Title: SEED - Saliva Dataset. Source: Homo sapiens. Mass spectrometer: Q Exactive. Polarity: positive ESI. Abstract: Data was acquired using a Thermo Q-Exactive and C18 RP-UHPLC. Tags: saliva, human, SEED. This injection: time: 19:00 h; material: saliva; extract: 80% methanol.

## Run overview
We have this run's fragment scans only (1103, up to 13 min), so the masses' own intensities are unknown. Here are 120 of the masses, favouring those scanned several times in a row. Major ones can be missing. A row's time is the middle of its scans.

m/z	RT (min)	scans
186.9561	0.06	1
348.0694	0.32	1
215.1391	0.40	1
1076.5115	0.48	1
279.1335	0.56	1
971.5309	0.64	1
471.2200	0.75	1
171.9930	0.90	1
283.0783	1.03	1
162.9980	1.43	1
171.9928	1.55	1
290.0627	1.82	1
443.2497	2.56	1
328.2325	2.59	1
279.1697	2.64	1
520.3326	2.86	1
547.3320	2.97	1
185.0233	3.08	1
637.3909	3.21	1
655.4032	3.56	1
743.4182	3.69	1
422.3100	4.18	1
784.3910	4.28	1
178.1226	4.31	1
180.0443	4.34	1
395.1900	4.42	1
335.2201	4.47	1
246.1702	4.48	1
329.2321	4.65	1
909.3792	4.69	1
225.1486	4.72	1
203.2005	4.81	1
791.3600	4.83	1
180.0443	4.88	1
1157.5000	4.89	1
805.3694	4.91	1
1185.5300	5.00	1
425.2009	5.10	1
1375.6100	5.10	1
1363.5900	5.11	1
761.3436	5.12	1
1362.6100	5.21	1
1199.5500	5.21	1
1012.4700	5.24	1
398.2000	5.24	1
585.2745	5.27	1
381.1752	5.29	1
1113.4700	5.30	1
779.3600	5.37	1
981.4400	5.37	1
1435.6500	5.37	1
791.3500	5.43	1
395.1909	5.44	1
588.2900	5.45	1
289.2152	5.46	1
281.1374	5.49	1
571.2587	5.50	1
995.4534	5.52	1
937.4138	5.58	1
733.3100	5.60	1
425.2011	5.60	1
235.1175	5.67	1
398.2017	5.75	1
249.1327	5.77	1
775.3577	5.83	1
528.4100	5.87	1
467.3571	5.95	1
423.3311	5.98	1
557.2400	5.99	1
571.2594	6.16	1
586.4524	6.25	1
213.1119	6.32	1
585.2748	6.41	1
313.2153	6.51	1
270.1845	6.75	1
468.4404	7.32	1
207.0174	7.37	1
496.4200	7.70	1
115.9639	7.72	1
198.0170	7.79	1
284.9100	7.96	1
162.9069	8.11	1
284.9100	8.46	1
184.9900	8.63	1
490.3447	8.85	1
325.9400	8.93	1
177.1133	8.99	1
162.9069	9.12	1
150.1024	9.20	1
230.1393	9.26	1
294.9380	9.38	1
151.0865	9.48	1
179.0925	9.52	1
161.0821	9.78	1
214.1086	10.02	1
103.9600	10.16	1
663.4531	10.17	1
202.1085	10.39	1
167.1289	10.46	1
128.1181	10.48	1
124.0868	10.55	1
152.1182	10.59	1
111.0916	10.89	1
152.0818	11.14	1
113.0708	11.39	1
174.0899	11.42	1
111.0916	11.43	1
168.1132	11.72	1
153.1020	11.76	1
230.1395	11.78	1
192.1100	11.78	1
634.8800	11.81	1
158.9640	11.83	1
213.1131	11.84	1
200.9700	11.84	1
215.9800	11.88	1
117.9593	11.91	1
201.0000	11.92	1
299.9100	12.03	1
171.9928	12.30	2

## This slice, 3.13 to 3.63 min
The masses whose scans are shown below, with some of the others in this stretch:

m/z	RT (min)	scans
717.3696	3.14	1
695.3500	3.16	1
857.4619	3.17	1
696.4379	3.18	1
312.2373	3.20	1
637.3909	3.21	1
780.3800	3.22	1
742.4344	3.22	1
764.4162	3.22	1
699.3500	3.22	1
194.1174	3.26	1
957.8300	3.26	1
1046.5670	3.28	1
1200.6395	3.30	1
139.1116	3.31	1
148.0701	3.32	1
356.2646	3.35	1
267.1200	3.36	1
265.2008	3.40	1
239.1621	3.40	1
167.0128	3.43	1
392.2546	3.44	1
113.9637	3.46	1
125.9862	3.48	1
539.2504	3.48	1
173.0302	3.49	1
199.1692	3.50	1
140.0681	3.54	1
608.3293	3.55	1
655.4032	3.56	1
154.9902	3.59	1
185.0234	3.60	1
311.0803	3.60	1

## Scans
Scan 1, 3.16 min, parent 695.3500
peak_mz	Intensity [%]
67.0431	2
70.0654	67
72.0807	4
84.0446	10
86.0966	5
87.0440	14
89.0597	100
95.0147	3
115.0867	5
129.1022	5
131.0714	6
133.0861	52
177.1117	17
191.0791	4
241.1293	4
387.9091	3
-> Small ions: 89.0597 C4H9O2+, 87.0440 C4H7O2+, 84.0446 C4H6NO+, 70.0654 C4H8N+. Possible markers: 89.0597 (polyethylene glycol unit), 70.0654 (proline immonium). No confident formula. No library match.

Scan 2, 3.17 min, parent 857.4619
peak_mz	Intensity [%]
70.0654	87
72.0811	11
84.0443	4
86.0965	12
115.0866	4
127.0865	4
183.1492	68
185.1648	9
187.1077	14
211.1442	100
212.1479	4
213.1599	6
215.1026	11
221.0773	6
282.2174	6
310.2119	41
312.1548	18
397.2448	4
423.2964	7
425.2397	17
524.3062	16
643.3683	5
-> Ion C38H65N8O14+, likely [M+H]+ of C38H64N8O14; structure open. (p = 0.98).
Peak formulas, by exact mass: 70.0654: C4H8N+; 72.0811: C4H10N+; 84.0443: C4H6NO+; 86.0965: C5H12N+; 127.0865: C6H11N2O+; 183.1492: C10H19N2O+; 185.1648: C10H21N2O+; 187.1077: C8H15N2O3+; 211.1442: C11H19N2O2+; 213.1599: C11H21N2O2+; 282.2174: C15H28N3O2+; 310.2119: C16H28N3O3+

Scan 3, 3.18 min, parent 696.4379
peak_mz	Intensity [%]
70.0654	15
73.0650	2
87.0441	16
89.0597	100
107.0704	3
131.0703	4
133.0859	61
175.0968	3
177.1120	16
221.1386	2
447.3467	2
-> [M+NH4]+ of C30H62O16, probably HO-PEG15-OH, OCCOCCOCCOCCOCCOCCOCCOCCOCCOCCOCCOCCOCCOCCOCCO. (p = 0.89). Likely class: Organooxygen compounds.
Peak formulas, by exact mass: 87.0441: C4H7O2+; 89.0597: C4H9O2+; 131.0703: C6H11O3+; 133.0859: C6H13O3+; 177.1120: C8H17O4+
Chance of each structure for C30H62O16 [M+NH4]+: HO-PEG15-OH, OCCOCCOCCOCCOCCOCCOCCOCCOCCOCCOCCOCCOCCOCCOCCO (89%); none of these (11%)

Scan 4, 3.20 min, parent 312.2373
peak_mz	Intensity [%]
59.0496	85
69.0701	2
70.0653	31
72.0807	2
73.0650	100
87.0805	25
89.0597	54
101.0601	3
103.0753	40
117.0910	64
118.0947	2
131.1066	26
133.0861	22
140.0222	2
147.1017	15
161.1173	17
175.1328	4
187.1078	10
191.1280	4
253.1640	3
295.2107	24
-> The ion is C14H34NO6+. (p = 0.98). Likely class: Organooxygen compounds.
Peak formulas, by exact mass: 59.0496: C3H7O+; 73.0650: C4H9O+; 87.0805: C5H11O+; 89.0597: C4H9O2+; 103.0753: C5H11O2+; 117.0910: C6H13O2+; 131.1066: C7H15O2+; 133.0861: C6H13O3+; 147.1017: C7H15O3+; 161.1173: C8H17O3+; 295.2107: C14H31O6+ loss of NH3

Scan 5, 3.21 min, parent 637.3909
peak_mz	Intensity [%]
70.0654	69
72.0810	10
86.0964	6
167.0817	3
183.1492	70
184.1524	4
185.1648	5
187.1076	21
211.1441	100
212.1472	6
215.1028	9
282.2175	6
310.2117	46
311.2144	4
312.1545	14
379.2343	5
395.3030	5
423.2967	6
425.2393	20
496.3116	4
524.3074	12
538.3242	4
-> Ion C31H53N6O8+, likely [M+H]+ of C31H52N6O8; structure open. (p = 0.99).
Peak formulas, by exact mass: 70.0654: C4H8N+; 72.0810: C4H10N+; 86.0964: C5H12N+; 183.1492: C10H19N2O+; 185.1648: C10H21N2O+; 187.1076: C8H15N2O3+; 211.1441: C11H19N2O2+; 282.2175: C15H28N3O2+; 310.2117: C16H28N3O3+; 312.1545: C14H22N3O5+; 425.2393: C20H33N4O6+; 524.3074: C25H42N5O7+

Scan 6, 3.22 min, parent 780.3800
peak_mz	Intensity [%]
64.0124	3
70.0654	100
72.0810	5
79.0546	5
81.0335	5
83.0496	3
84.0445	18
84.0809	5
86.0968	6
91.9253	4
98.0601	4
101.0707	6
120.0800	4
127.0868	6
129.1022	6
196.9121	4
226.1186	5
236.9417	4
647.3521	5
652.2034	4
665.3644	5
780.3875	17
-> Small ions: 101.0707 C4H9N2O+, 86.0968 C5H12N+, 84.0445 C4H6NO+, 70.0654 C4H8N+. Possible markers: 84.0445 (glutamate or glutamine fragment), 70.0654 (proline immonium). No confident formula. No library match.

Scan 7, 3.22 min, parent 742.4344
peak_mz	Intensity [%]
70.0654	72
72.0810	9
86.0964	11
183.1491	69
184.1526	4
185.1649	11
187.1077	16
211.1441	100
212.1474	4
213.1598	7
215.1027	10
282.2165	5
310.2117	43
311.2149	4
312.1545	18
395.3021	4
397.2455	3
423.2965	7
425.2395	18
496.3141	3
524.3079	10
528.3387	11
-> Ion C34H60N7O11+, likely [M+H]+ of C34H59N7O11; structure open. (p = 1.00). Likely class: Carboxylic acids and derivatives.
Peak formulas, by exact mass: 70.0654: C4H8N+; 72.0810: C4H10N+; 86.0964: C5H12N+; 183.1491: C10H19N2O+; 185.1649: C10H21N2O+; 187.1077: C8H15N2O3+; 211.1441: C11H19N2O2+; 213.1598: C11H21N2O2+; 282.2165: C15H28N3O2+; 310.2117: C16H28N3O3+; 312.1545: C14H22N3O5+

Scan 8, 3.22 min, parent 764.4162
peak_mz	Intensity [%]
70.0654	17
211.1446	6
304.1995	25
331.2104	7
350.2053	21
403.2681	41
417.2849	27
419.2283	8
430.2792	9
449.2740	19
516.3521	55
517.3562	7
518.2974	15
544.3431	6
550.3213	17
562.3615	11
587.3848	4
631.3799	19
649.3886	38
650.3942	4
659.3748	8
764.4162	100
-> Appears at about the same time as scan 7, and the two masses fit one molecule, C34H59N7O11, as [M+H]+ there and [M+Na]+ here. The ion is then C34H59N7NaO11+.
Peak formulas, by exact mass: 70.0654: C4H8N+; 764.4162: C34H59N7NaO11+ precursor

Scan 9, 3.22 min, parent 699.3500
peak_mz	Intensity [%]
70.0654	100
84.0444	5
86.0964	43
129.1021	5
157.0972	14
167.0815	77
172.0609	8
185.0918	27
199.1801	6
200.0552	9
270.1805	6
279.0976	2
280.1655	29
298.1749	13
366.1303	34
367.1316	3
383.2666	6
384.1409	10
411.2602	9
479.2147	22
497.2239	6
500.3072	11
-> Ion C31H51N6O12+, likely [M+H]+ of C31H50N6O12; structure open. (p = 0.97).
Peak formulas, by exact mass: 70.0654: C4H8N+; 84.0444: C4H6NO+; 86.0964: C5H12N+; 129.1021: C6H13N2O+; 157.0972: C7H13N2O2+; 167.0815: C8H11N2O2+; 185.0918: C8H13N2O3+; 199.1801: C11H23N2O+; 200.0552: C8H10NO5+; 270.1805: C13H24N3O3+; 280.1655: C14H22N3O3+; 366.1303: C16H20N3O7+; 497.2239: C22H33N4O9+

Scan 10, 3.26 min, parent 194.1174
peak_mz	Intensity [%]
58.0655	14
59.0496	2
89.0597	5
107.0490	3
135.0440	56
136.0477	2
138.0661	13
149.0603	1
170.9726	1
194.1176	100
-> Tentatively (4-carboxyphenyl)methyl-trimethylazanium, C[N+](C)(C)Cc1ccc(C(=O)O)cc1 (C11H16NO2, [M]+). (p = 0.56).
Peak formulas, by exact mass: 58.0655: C3H8N+; 107.0490: C7H7O+ loss of C4H9NO; 135.0440: C8H7O2+ loss of C3H9N; 194.1176: C11H16NO2+ precursor
Chance of each structure for C11H16NO2 [M]+: (4-carboxyphenyl)methyl-trimethylazanium, C[N+](C)(C)Cc1ccc(C(=O)O)cc1 (56%); (3-carboxyphenyl)methyl-trimethylazanium, C[N+](C)(C)Cc1cccc(C(=O)O)c1 (6%); none of these (38%)

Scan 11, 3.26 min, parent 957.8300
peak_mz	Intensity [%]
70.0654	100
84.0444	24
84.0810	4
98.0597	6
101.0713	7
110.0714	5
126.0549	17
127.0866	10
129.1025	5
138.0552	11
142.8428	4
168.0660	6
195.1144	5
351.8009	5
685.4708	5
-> Small ions: 168.0660 C8H10NO3+, 101.0713 C4H9N2O+, 84.0444 C4H6NO+, 70.0654 C4H8N+. Possible markers: 84.0444 (glutamate or glutamine fragment), 70.0654 (proline immonium). No confident formula. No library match.

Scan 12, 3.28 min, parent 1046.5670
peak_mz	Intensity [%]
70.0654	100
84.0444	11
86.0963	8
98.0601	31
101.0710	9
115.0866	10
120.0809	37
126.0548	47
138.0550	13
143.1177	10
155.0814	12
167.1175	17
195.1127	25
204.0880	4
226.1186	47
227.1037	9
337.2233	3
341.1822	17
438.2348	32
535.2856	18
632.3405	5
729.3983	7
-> Small ions: 120.0809 C8H10N+, 115.0866 C5H11N2O+, 101.0710 C4H9N2O+, 86.0963 C5H12N+, 84.0444 C4H6NO+, 70.0654 C4H8N+. Possible markers: 120.0809 (phenylalanine immonium), 70.0654 (proline immonium). No confident formula. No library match.

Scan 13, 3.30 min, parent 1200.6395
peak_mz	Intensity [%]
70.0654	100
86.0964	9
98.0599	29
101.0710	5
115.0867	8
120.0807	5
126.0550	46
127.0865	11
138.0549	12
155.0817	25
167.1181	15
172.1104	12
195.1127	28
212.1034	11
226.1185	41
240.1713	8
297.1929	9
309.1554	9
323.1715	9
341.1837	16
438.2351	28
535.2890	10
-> Best ion formula, uncertain: C59H86N13O14+. (p = 0.53).
Peak formulas, by exact mass: 70.0654: C4H8N+; 86.0964: C5H12N+; 98.0599: C5H8NO+; 101.0710: C4H9N2O+; 115.0867: C5H11N2O+; 120.0807: C8H10N+; 126.0550: C6H8NO2+; 127.0865: C6H11N2O+; 138.0549: C7H8NO2+; 155.0817: C7H11N2O2+; 167.1181: C9H15N2O+; 195.1127: C10H15N2O2+; 212.1034: C9H14N3O3+; 226.1185: C10H16N3O3+; 240.1713: C12H22N3O2+; 297.1929: C14H25N4O3+

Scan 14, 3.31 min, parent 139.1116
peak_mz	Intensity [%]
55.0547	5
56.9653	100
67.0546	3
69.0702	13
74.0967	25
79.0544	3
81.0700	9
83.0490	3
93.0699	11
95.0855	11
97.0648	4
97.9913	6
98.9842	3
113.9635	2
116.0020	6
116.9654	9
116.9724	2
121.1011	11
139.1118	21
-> The ion is C9H15O+. Much of the strong signal is not assigned to this ion.

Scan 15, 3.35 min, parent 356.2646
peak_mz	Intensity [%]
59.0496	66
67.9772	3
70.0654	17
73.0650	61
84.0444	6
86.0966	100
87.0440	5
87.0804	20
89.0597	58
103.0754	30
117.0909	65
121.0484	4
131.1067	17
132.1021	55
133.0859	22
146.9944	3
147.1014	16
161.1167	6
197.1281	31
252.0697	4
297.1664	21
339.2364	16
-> The ion is C16H38NO7+. (p = 0.99). Likely class: Organooxygen compounds.
Peak formulas, by exact mass: 59.0496: C3H7O+; 73.0650: C4H9O+; 87.0440: C4H7O2+; 87.0804: C5H11O+; 89.0597: C4H9O2+; 103.0754: C5H11O2+; 117.0909: C6H13O2+; 131.1067: C7H15O2+; 133.0859: C6H13O3+; 147.1014: C7H15O3+; 161.1167: C8H17O3+; 339.2364: C16H35O7+ loss of NH3

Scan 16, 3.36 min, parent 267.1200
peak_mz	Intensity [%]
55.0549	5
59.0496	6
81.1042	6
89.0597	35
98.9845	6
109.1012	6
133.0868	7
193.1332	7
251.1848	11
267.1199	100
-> Best ion formula, uncertain: C12H20NaO5+. (p = 0.51).
Peak formulas, by exact mass: 55.0549: C4H7+; 59.0496: C3H7O+; 89.0597: C4H9O2+; 109.1012: C8H13+; 133.0868: C6H13O3+; 267.1199: C12H20NaO5+ precursor
Chance of each structure for C12H20O5 [M+Na]+: CC1(C)OCC(C2OCC3OC(C)(C)OC32)O1 (13%); CC1(C)OCC(C2CC3OC(C)(C)OC3O2)O1 (3%); none of these (84%)

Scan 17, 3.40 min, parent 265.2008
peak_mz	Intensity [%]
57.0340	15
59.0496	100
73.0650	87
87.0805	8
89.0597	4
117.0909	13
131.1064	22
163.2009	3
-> Ion C13H29O5+, likely [M+H]+ of C13H28O5; structure open. (p = 0.99). Likely class: Organooxygen compounds.
Peak formulas, by exact mass: 57.0340: C3H5O+; 59.0496: C3H7O+; 73.0650: C4H9O+; 87.0805: C5H11O+; 89.0597: C4H9O2+; 117.0909: C6H13O2+; 131.1064: C7H15O2+
Chance of each structure for C13H28O5 [M+H]+: 3-[3-[3-(3-methoxypropoxy)propoxy]propoxy]propan-1-ol, COCCCOCCCOCCCOCCCO (14%); CCOCCOCCCOCCCOCCCO (in silico) (5%); none of these (81%)

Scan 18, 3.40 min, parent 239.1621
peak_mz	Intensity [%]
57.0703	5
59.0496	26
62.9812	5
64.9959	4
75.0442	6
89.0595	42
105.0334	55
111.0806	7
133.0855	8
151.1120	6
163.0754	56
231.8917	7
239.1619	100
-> Best ion formula, uncertain: C12H24NaO3+. This spectrum alone may not be enough to confirm it.

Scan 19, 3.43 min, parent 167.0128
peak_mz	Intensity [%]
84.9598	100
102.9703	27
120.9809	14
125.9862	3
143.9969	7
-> Likely inorganic or metal-containing ion. (p = 0.80)

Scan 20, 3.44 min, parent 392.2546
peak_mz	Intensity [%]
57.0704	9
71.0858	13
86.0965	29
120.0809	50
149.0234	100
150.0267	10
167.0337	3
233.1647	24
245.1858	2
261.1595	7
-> Ion C21H34N3O4+, likely [M+H]+ of C21H33N3O4; structure open. A better scan would help confirm this. (p = 0.92).
Peak formulas, by exact mass: 57.0704: C4H9+; 71.0858: C5H11+; 86.0965: C5H12N+; 120.0809: C8H10N+; 149.0234: C8H5O3+; 233.1647: C14H21N2O+; 261.1595: C15H21N2O2+
Chance of each structure for C21H33N3O4 [M+H]+: Ile-Phe-Ile, CCC(C)C(N)C(=O)NC(Cc1ccccc1)C(=O)NC(C(=O)O)C(C)CC (8%); Leu-Phe-Ile, CCC(C)C(NC(=O)C(Cc1ccccc1)NC(=O)C(N)CC(C)C)C(=O)O (6%); Leu-Phe-Leu, CC(C)CC(N)C(=O)NC(Cc1ccccc1)C(=O)NC(CC(C)C)C(=O)O (5%); Ile-Phe-Leu, CCC(C)C(N)C(=O)NC(Cc1ccccc1)C(=O)NC(CC(C)C)C(=O)O (3%); none of these (78%)

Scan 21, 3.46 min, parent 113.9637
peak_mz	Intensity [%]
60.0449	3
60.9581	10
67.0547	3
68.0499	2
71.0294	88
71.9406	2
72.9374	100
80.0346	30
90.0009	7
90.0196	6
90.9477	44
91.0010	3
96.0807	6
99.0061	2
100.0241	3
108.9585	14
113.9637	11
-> Reads as iron adduct ion (FeC2H4NO+). (p = 0.97)

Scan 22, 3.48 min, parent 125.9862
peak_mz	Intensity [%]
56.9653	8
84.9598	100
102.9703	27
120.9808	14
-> Reads as calcium adduct ion (CaC3H4NO2+). (p = 0.65)

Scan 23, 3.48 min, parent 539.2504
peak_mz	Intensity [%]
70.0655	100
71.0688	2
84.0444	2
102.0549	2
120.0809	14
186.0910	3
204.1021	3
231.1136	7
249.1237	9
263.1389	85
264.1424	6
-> The ion is C28H35N4O7+. (p = 0.99). Likely class: Polypeptides.
Peak formulas, by exact mass: 70.0655: C4H8N+; 120.0809: C8H10N+; 231.1136: C13H15N2O2+; 249.1237: C13H17N2O3+; 263.1389: C14H19N2O3+

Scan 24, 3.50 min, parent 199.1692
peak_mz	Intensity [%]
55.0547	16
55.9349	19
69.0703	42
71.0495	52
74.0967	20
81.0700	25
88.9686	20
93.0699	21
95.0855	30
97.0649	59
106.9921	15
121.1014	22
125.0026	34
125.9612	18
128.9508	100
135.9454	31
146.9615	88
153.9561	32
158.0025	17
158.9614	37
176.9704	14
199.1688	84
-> Ion C12H23O2+, likely [M+H]+ of C12H22O2; structure open. Much of the strong signal is not assigned to this ion.

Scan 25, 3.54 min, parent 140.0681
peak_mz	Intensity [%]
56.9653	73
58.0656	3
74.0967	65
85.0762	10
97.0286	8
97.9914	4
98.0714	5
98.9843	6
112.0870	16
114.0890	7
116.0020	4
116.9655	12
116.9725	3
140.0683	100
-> No confident formula. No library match.

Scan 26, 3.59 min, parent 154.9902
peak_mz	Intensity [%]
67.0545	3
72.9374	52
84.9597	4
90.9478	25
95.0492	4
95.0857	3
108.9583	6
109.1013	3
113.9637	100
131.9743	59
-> Likely inorganic or metal-containing ion. (p = 0.80)

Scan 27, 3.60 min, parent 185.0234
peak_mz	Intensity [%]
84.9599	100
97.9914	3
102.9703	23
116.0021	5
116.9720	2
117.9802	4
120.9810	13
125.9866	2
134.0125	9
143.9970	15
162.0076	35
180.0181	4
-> Reads as calcium adduct ion (CaC5H9N2O3+). (p = 0.93)

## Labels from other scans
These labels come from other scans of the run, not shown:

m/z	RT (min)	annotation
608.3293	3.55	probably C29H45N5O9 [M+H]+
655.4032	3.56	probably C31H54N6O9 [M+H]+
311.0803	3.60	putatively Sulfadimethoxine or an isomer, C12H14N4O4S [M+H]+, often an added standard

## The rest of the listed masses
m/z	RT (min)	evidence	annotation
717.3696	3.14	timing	probably [M+K]+ of the molecule that gives 696.4379 (likely HO-PEG15-OH), usually a lab contaminant
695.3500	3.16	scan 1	no label
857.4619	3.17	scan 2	probably C38H64N8O14 [M+H]+
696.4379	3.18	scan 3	likely HO-PEG15-OH, C30H62O16 [M+NH4]+, usually a lab contaminant
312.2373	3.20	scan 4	C14H34NO6+
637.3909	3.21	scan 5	probably C31H52N6O8 [M+H]+
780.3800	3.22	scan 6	no label
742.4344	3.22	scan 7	probably C34H59N7O11 [M+H]+
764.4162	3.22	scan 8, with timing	probably [M+Na]+ of the molecule that gives 742.4344 (C34H59N7O11)
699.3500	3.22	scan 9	probably C31H50N6O12 [M+H]+
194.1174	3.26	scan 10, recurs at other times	tentatively (4-carboxyphenyl)methyl-trimethylazanium, C11H16NO2 [M]+, usually a lab contaminant (perhaps background, or a peak's tail)
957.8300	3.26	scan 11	no label
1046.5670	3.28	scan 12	no label
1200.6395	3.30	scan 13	tentatively C59H86N13O14+
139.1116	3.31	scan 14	probably C9H15O+ (the spectrum may be mixed)
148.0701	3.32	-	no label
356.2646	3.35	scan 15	C16H38NO7+
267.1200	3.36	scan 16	tentatively C12H20NaO5+
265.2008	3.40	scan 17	probably C13H28O5 [M+H]+
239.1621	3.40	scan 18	tentatively C12H24NaO3+
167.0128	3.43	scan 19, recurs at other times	probably an inorganic or metal-containing ion (perhaps background, or a peak's tail)
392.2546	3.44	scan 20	probably C21H33N3O4 [M+H]+
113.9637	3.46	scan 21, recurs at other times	probably an iron adduct ion (perhaps background, or a peak's tail)
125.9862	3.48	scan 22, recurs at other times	probably a calcium adduct ion (perhaps background, or a peak's tail)
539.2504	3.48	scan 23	C28H35N4O7+
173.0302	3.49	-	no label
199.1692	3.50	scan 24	probably C12H22O2 [M+H]+ (the spectrum may be mixed)
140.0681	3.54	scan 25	no label
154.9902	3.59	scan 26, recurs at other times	probably an inorganic or metal-containing ion (perhaps background, or a peak's tail)
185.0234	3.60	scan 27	probably a calcium adduct ion

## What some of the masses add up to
- At 3.18 min, 2 masses probably come from one molecule, likely HO-PEG15-OH (C30H62O16), usually a lab contaminant: 696.4379 [M+NH4]+ and 717.3696 [M+K]+.
- At 3.22 min, 2 masses probably come from one molecule, C34H59N7O11: 742.4344 [M+H]+ and 764.4162 [M+Na]+.